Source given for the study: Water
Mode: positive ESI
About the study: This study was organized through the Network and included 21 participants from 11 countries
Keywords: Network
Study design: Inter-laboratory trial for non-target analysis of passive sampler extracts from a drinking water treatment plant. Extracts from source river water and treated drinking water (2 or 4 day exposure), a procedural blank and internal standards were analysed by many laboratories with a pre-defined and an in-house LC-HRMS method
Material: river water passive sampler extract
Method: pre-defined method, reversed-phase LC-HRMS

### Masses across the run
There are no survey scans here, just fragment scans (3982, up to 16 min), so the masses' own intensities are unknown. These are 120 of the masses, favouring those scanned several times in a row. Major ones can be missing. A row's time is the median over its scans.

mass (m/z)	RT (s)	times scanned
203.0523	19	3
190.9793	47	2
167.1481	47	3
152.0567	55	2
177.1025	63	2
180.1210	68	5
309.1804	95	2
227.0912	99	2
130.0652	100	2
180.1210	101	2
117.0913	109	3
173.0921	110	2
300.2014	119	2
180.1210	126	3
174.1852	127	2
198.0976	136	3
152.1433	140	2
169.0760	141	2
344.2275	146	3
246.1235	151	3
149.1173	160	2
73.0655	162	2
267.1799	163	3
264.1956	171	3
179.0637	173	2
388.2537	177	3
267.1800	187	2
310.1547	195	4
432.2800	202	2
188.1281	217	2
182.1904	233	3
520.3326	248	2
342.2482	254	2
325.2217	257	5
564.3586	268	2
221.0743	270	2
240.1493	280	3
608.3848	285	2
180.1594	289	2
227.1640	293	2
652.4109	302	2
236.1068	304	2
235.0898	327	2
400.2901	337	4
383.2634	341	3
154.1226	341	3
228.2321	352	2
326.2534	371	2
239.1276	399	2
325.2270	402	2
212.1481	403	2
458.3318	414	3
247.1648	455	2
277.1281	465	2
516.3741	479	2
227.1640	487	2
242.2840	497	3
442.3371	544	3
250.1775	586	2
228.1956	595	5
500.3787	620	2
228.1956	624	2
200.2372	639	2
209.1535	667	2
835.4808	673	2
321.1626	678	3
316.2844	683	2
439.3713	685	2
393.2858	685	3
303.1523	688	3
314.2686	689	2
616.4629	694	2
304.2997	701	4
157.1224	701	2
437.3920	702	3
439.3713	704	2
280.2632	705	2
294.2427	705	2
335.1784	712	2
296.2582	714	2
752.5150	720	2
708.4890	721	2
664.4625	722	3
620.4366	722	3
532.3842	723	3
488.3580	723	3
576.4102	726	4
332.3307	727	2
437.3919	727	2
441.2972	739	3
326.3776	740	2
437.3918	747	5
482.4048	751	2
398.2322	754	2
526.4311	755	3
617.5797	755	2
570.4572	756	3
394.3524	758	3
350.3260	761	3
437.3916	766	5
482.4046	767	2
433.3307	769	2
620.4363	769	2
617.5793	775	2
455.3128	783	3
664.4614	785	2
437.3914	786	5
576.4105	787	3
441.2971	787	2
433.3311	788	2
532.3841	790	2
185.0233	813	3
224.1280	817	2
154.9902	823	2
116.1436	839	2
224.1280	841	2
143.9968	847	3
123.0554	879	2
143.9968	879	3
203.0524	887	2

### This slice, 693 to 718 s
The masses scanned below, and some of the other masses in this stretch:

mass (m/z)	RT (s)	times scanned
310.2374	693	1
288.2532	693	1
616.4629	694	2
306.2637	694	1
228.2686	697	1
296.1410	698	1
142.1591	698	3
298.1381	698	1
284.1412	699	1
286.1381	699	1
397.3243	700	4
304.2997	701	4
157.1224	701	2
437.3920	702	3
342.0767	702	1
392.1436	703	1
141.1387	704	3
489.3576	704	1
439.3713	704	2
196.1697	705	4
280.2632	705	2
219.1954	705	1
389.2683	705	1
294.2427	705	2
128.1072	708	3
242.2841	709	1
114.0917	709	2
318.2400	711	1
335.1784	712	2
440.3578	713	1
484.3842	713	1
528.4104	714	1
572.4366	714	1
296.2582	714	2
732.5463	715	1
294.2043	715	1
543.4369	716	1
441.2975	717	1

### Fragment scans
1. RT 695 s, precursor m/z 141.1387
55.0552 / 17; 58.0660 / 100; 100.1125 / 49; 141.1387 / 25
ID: Ion formula C8H17N2+; adduct and structure open. Confidence 0.98.
Fragment ions: 55.0552: C4H7+ (C4H10N2 lost); 58.0660: C3H8N+ (C5H9N lost); 100.1125: C6H14N+ (C2H3N lost); 141.1387: C8H17N2+ (precursor)

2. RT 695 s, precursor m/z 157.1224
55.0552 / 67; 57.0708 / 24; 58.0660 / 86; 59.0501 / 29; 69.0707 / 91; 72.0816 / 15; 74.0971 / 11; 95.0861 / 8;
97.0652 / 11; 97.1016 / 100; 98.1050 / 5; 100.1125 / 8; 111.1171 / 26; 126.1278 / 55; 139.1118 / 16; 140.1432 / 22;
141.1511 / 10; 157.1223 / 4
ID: Ion C9H17O2+, likely [M+H]+ of C9H16O2; structure open. Confidence 0.99.
Fragment ions: 55.0552: C4H7+; 57.0708: C4H9+; 59.0501: C3H7O+ (C6H10O lost); 69.0707: C5H9+ (C4H8O2 lost); 95.0861: C7H11+ (C2H6O2 lost); 97.0652: C6H9O+ (C3H8O lost); 97.1016: C7H13+ (C2H4O2 lost); 111.1171: C8H15+ (CH2O2 lost); 139.1118: C9H15O+ (H2O lost); 157.1223: C9H17O2+ (precursor)

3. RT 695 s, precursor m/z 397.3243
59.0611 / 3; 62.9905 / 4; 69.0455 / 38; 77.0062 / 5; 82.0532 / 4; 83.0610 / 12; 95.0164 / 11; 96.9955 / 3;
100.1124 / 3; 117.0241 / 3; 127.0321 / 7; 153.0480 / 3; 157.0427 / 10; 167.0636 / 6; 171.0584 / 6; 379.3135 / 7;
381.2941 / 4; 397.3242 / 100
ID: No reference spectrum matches. No formula scored well. Fragments with one fitting formula: 100.1124 C6H14N+, 83.0610 C4H7N2+.

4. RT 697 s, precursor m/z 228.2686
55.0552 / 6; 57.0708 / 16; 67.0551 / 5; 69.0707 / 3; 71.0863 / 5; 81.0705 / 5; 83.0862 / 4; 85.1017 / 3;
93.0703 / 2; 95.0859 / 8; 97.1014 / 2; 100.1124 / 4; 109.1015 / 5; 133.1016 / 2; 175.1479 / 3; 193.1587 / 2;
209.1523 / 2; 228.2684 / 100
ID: Ion formula C15H34N+; adduct and structure open. Confidence 0.99.
Fragment ions: 55.0552: C4H7+; 57.0708: C4H9+; 69.0707: C5H9+; 71.0863: C5H11+; 83.0862: C6H11+; 85.1017: C6H13+; 97.1014: C7H13+; 228.2684: C15H34N+ (precursor)

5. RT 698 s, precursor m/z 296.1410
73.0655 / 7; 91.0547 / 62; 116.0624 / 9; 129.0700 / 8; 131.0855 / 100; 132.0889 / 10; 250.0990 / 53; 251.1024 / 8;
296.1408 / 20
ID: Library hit: Pethoxamid; C16H22ClNO2; [M+H]+; CCOCCN(C(=O)CCl)C(=C(C)C)c1ccccc1.
Fragment ions: 73.0655: C4H9O+ (*CCOCC); 91.0547: C7H7+; 129.0700: C10H9+; 131.0855: C10H11+ (*C(=C(C)C)c1ccccc1); 250.0990: C14H17ClNO+ (C2H6O lost); 296.1408: C16H23ClNO2+ (precursor)

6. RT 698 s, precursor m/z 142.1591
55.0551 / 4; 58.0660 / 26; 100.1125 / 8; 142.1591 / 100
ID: Ion formula C9H20N+; adduct and structure open. Confidence 0.99.
Fragment ions: 55.0551: C4H7+ (C5H13N lost); 58.0660: C3H8N+ (C6H12 lost); 100.1125: C6H14N+ (C3H6 lost); 142.1591: C9H20N+ (precursor)

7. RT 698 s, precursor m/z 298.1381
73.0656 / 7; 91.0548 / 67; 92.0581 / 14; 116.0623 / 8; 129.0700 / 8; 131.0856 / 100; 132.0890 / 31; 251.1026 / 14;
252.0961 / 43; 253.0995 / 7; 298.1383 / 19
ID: Ion formula C16H23ClNO2+; adduct and structure open. The selected precursor is its M+2 isotope peak. Confidence 0.91.

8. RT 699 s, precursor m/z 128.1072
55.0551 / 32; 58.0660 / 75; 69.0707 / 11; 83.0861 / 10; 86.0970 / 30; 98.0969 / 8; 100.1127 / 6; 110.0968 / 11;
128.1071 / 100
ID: Ion formula C7H14NO+; adduct and structure open. Confidence 0.98.
Fragment ions: 55.0551: C4H7+ (C3H7NO lost); 58.0660: C3H8N+ (C4H6O lost); 69.0707: C5H9+ (C2H5NO lost); 83.0861: C6H11+ (CH3NO lost); 86.0970: C5H12N+ (C2H2O lost); 98.0969: C6H12N+ (CH2O lost); 100.1127: C6H14N+ (CO lost); 110.0968: C7H12N+ (H2O lost); 128.1071: C7H14NO+ (precursor)

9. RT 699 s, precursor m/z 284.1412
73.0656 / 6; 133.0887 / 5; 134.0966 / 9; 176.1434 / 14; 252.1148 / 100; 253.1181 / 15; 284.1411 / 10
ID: Formula C15H22ClNO2, ion [M+H]+. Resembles Metolachlor (CCc1cccc(C)c1N(C(=O)CCl)C(C)COC) but not peak for peak; possibly an isomer.
Fragment ions: 73.0656: C4H9O+; 134.0966: C9H12N+; 176.1434: C12H18N+; 252.1148: C14H19ClNO+ (CH4O lost); 284.1411: C15H23ClNO2+ (precursor)

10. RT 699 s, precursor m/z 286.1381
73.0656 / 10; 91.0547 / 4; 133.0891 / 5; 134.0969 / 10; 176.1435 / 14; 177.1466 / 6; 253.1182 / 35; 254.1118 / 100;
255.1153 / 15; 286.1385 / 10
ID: Ion formula probably C15H23ClNO2+. The selected precursor is its M+2 isotope peak.

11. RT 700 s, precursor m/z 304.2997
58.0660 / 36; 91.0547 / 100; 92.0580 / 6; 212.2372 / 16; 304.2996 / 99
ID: [M]+ of C21H38N: Benzododecinium, CCCCCCCCCCCC[N+](C)(C)Cc1ccccc1, or an isomer much like it. Confidence 0.97. Class: Benzene and substituted derivatives.
Fragment ions: 58.0660: C3H8N+; 91.0547: C7H7+; 212.2372: C14H30N+ (C7H8 lost); 304.2996: C21H38N+ (precursor)

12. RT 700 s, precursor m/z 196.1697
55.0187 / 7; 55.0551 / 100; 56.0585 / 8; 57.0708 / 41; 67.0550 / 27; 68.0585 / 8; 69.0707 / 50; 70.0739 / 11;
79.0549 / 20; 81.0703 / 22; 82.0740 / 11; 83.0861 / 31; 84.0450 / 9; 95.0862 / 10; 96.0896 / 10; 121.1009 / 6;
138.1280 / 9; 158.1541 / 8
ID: Ion formula C12H22NO+; adduct and structure open. May be an in-source fragment. Confidence 1.00.
Fragment ions: 55.0187: C3H3O+; 55.0551: C4H7+; 57.0708: C4H9+; 67.0550: C5H7+; 69.0707: C5H9+; 79.0549: C6H7+; 81.0703: C6H9+; 83.0861: C6H11+; 84.0450: C4H6NO+; 95.0862: C7H11+; 121.1009: C9H13+ (C3H9NO lost); 138.1280: C9H16N+ (C3H6O lost); 158.1541: C9H20NO+ (C3H2 lost)

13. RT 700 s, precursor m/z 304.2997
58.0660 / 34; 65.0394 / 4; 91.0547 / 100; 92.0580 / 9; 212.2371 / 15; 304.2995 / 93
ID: [M]+ of C21H38N: Benzododecinium, CCCCCCCCCCCC[N+](C)(C)Cc1ccccc1, or an isomer much like it. Confidence 0.96.
Fragment ions: 58.0660: C3H8N+; 65.0394: C5H5+; 91.0547: C7H7+; 212.2371: C14H30N+ (C7H8 lost); 304.2995: C21H38N+ (precursor)

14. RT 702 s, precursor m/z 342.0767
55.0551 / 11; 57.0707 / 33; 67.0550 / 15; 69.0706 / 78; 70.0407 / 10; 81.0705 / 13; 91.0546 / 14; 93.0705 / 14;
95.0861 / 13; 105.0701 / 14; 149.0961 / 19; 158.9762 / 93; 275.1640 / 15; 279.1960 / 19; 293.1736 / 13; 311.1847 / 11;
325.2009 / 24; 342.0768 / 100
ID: Tentatively Propiconazole, CCCC1COC(Cn2cncn2)(c2ccc(Cl)cc2Cl)O1 (C15H17Cl2N3O2, [M+H]+). Confidence 0.56.
Ranked candidates for C15H17Cl2N3O2 [M+H]+: Propiconazole, CCCC1COC(Cn2cncn2)(c2ccc(Cl)cc2Cl)O1: 56%; none of these: 44%
Fragment ions: 55.0551: C4H7+; 57.0707: C4H9+; 67.0550: C5H7+; 69.0706: C5H9+; 81.0705: C6H9+; 91.0546: C7H7+; 93.0705: C7H9+; 95.0861: C7H11+; 105.0701: C8H9+; 149.0961: C10H13O+; 158.9762: C7H5Cl2+; 342.0768: C15H18Cl2N3O2+ (precursor)

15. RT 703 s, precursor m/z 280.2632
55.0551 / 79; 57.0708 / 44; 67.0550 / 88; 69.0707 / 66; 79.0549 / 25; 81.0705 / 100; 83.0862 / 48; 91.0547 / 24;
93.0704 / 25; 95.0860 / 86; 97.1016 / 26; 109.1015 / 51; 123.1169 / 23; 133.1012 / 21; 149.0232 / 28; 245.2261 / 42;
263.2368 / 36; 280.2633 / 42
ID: Tentatively the lipid FA 18:2 amide (C18H33NO, [M+H]+). Confidence 0.66.
Fragment ions: 55.0551: C4H7+; 57.0708: C4H9+; 67.0550: C5H7+; 69.0707: C5H9+; 79.0549: C6H7+; 81.0705: C6H9+; 83.0862: C6H11+; 91.0547: C7H7+; 93.0704: C7H9+; 95.0860: C7H11+; 97.1016: C7H13+; 109.1015: C8H13+; 123.1169: C9H15+; 133.1012: C10H13+; 245.2261: C18H29+ (H2O + NH3 lost); 263.2368: C18H31O+ (NH3 lost); 280.2633: C18H34NO+ (precursor)

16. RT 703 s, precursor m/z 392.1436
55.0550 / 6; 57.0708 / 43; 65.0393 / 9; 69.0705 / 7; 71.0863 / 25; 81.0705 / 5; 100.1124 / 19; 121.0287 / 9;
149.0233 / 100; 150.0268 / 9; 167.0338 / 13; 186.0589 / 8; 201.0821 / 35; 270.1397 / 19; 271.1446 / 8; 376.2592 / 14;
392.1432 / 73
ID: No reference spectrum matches. No formula scored well. Fragments with one fitting formula: 149.0233 C8H5O3+, 100.1124 C6H14N+.

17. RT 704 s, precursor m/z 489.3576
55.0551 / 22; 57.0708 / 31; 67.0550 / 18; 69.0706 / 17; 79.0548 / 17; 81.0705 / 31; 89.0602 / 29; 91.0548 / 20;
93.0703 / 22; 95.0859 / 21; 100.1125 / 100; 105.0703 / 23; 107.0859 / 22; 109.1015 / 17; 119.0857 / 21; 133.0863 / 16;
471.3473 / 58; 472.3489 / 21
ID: Ion C30H49O5+, likely [M+H]+ of C30H48O5; structure open. Confidence 0.82.
Fragment ions: 55.0551: C4H7+; 57.0708: C4H9+; 67.0550: C5H7+; 69.0706: C5H9+; 79.0548: C6H7+; 81.0705: C6H9+; 91.0548: C7H7+; 93.0703: C7H9+; 95.0859: C7H11+; 105.0703: C8H9+; 107.0859: C8H11+; 109.1015: C8H13+; 119.0857: C9H11+; 471.3473: C30H47O4+ (H2O lost)

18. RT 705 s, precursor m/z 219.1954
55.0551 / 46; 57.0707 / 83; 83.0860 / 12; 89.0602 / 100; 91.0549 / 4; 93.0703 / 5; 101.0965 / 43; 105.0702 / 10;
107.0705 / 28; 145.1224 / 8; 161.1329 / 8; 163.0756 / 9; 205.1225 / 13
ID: Ion C12H27O3+, likely [M+H]+ of C12H26O3; structure open. Confidence 0.96. Class: Organooxygen compounds.
Ranked candidates for C12H26O3 [M+H]+: 1-[2-(2-butoxyethoxy)ethoxy]butane, CCCCOCCOCCOCCCC: 48%; none of these: 52%
Fragment ions: 55.0551: C4H7+; 57.0707: C4H9+; 83.0860: C6H11+; 93.0703: C7H9+; 101.0965: C6H13O+; 107.0705: C4H11O3+; 145.1224: C8H17O2+ (C4H10O lost)

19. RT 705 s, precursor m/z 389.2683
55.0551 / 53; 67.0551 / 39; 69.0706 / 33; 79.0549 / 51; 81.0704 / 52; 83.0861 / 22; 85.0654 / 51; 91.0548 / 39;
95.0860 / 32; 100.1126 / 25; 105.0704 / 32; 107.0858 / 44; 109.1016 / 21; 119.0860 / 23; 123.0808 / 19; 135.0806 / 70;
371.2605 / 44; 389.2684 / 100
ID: Ion formula C24H37O4+; adduct and structure open. Confidence 0.99.
Fragment ions: 55.0551: C4H7+; 67.0551: C5H7+; 69.0706: C5H9+; 79.0549: C6H7+; 81.0704: C6H9+; 83.0861: C6H11+; 85.0654: C5H9O+; 91.0548: C7H7+; 95.0860: C7H11+; 105.0704: C8H9+; 107.0858: C8H11+; 109.1016: C8H13+; 119.0860: C9H11+; 123.0808: C8H11O+; 135.0806: C9H11O+; 389.2684: C24H37O4+ (precursor)

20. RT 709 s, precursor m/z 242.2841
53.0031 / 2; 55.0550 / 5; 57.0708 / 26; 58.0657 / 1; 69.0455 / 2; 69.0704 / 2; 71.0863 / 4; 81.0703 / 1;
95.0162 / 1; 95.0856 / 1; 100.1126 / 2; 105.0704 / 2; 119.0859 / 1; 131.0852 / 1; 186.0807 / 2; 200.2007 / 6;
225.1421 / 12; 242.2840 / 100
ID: Ion formula C16H36N+; adduct and structure open. Confidence 1.00.
Fragment ions: 55.0550: C4H7+; 57.0708: C4H9+; 69.0704: C5H9+; 71.0863: C5H11+; 242.2840: C16H36N+ (precursor)

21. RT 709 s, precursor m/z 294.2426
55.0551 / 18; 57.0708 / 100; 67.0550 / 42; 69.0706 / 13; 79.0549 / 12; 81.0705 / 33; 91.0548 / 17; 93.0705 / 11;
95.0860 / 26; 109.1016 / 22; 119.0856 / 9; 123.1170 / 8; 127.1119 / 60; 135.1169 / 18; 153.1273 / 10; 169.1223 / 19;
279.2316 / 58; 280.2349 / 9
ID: Ion formula C18H32NO2+; adduct and structure open. Confidence 1.00.
Fragment ions: 55.0551: C4H7+; 57.0708: C4H9+; 67.0550: C5H7+; 69.0706: C5H9+; 79.0549: C6H7+; 81.0705: C6H9+; 91.0548: C7H7+; 93.0705: C7H9+; 95.0860: C7H11+; 109.1016: C8H13+; 119.0856: C9H11+; 123.1170: C9H15+; 127.1119: C8H15O+; 135.1169: C10H15+; 153.1273: C10H17O+; 169.1223: C10H17O2+

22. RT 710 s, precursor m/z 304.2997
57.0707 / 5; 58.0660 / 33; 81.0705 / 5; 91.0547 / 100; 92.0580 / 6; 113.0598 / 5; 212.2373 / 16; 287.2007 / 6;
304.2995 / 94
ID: [M]+ of C21H38N: Benzododecinium, CCCCCCCCCCCC[N+](C)(C)Cc1ccccc1, or an isomer much like it. Confidence 0.92.
Fragment ions: 57.0707: C4H9+; 58.0660: C3H8N+; 81.0705: C6H9+; 91.0547: C7H7+; 212.2373: C14H30N+ (C7H8 lost); 304.2995: C21H38N+ (precursor)

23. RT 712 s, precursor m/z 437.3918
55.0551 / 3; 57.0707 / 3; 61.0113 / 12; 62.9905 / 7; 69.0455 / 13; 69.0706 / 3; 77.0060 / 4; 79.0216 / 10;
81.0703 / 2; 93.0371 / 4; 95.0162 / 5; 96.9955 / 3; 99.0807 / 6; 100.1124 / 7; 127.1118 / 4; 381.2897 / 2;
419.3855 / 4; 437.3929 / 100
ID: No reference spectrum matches. No formula scored well. Fragments with one fitting formula: 127.1118 C8H15O+, 100.1124 C6H14N+, 99.0807 C6H11O+, 81.0703 C6H9+.

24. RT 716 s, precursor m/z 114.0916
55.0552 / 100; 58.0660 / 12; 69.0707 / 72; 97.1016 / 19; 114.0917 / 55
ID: Ion formula probably C6H12NO+. This spectrum alone may not be enough to confirm it. Confidence 0.71.
Ranked candidates for C6H11NO [M+H]+: Caprolactam, OC1=NCCCCC1: 50%; none of these: 50%
Fragment ions: 55.0552: C4H7+ (C2H5NO lost); 58.0660: C3H8N+ (C3H4O lost); 69.0707: C5H9+ (CH3NO lost); 114.0917: C6H12NO+ (precursor)

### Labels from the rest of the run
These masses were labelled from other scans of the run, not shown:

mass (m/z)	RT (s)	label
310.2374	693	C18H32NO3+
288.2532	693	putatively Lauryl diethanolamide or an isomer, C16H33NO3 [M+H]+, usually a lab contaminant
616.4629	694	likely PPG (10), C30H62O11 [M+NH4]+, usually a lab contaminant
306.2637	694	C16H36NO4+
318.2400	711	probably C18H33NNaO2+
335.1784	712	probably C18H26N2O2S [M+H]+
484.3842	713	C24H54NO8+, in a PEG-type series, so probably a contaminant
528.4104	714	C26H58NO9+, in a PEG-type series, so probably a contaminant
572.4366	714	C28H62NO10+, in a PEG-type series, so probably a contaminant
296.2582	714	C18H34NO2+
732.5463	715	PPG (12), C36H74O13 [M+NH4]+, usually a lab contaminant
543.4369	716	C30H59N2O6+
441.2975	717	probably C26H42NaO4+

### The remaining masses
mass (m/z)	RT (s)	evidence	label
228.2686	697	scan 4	C15H34N+
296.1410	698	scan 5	putatively Pethoxamid, C16H22ClNO2 [M+H]+
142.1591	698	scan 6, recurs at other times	C9H20N+ (perhaps background, or a peak's tail)
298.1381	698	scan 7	perhaps an isotope peak of C16H23ClNO2+
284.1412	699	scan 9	tentatively Metolachlor or an isomer, C15H22ClNO2 [M+H]+
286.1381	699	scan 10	perhaps an isotope peak of C15H23ClNO2+
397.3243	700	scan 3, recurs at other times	unassigned (perhaps background, or a peak's tail)
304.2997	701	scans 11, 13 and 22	Benzododecinium or an isomer, C21H38N [M]+, usually a lab contaminant
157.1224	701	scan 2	probably C9H16O2 [M+H]+
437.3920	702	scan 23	unassigned
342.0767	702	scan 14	tentatively Propiconazole, C15H17Cl2N3O2 [M+H]+
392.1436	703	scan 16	unassigned
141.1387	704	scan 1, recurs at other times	C8H17N2+ (perhaps background, or a peak's tail)
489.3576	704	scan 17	probably C30H48O5 [M+H]+
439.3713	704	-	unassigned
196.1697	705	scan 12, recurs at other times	C12H22NO+ (perhaps background, or a peak's tail)
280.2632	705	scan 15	tentatively FA 18:2 amide, C18H33NO [M+H]+
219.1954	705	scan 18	probably C12H26O3 [M+H]+
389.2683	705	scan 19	C24H37O4+
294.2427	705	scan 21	C18H32NO2+
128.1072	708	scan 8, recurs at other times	C7H14NO+ (perhaps background, or a peak's tail)
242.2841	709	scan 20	C16H36N+
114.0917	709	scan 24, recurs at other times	tentatively C6H12NO+ (perhaps background, or a peak's tail)
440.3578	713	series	likely an ethoxylated polymer, in a series 44.026 Da apart in neutral mass
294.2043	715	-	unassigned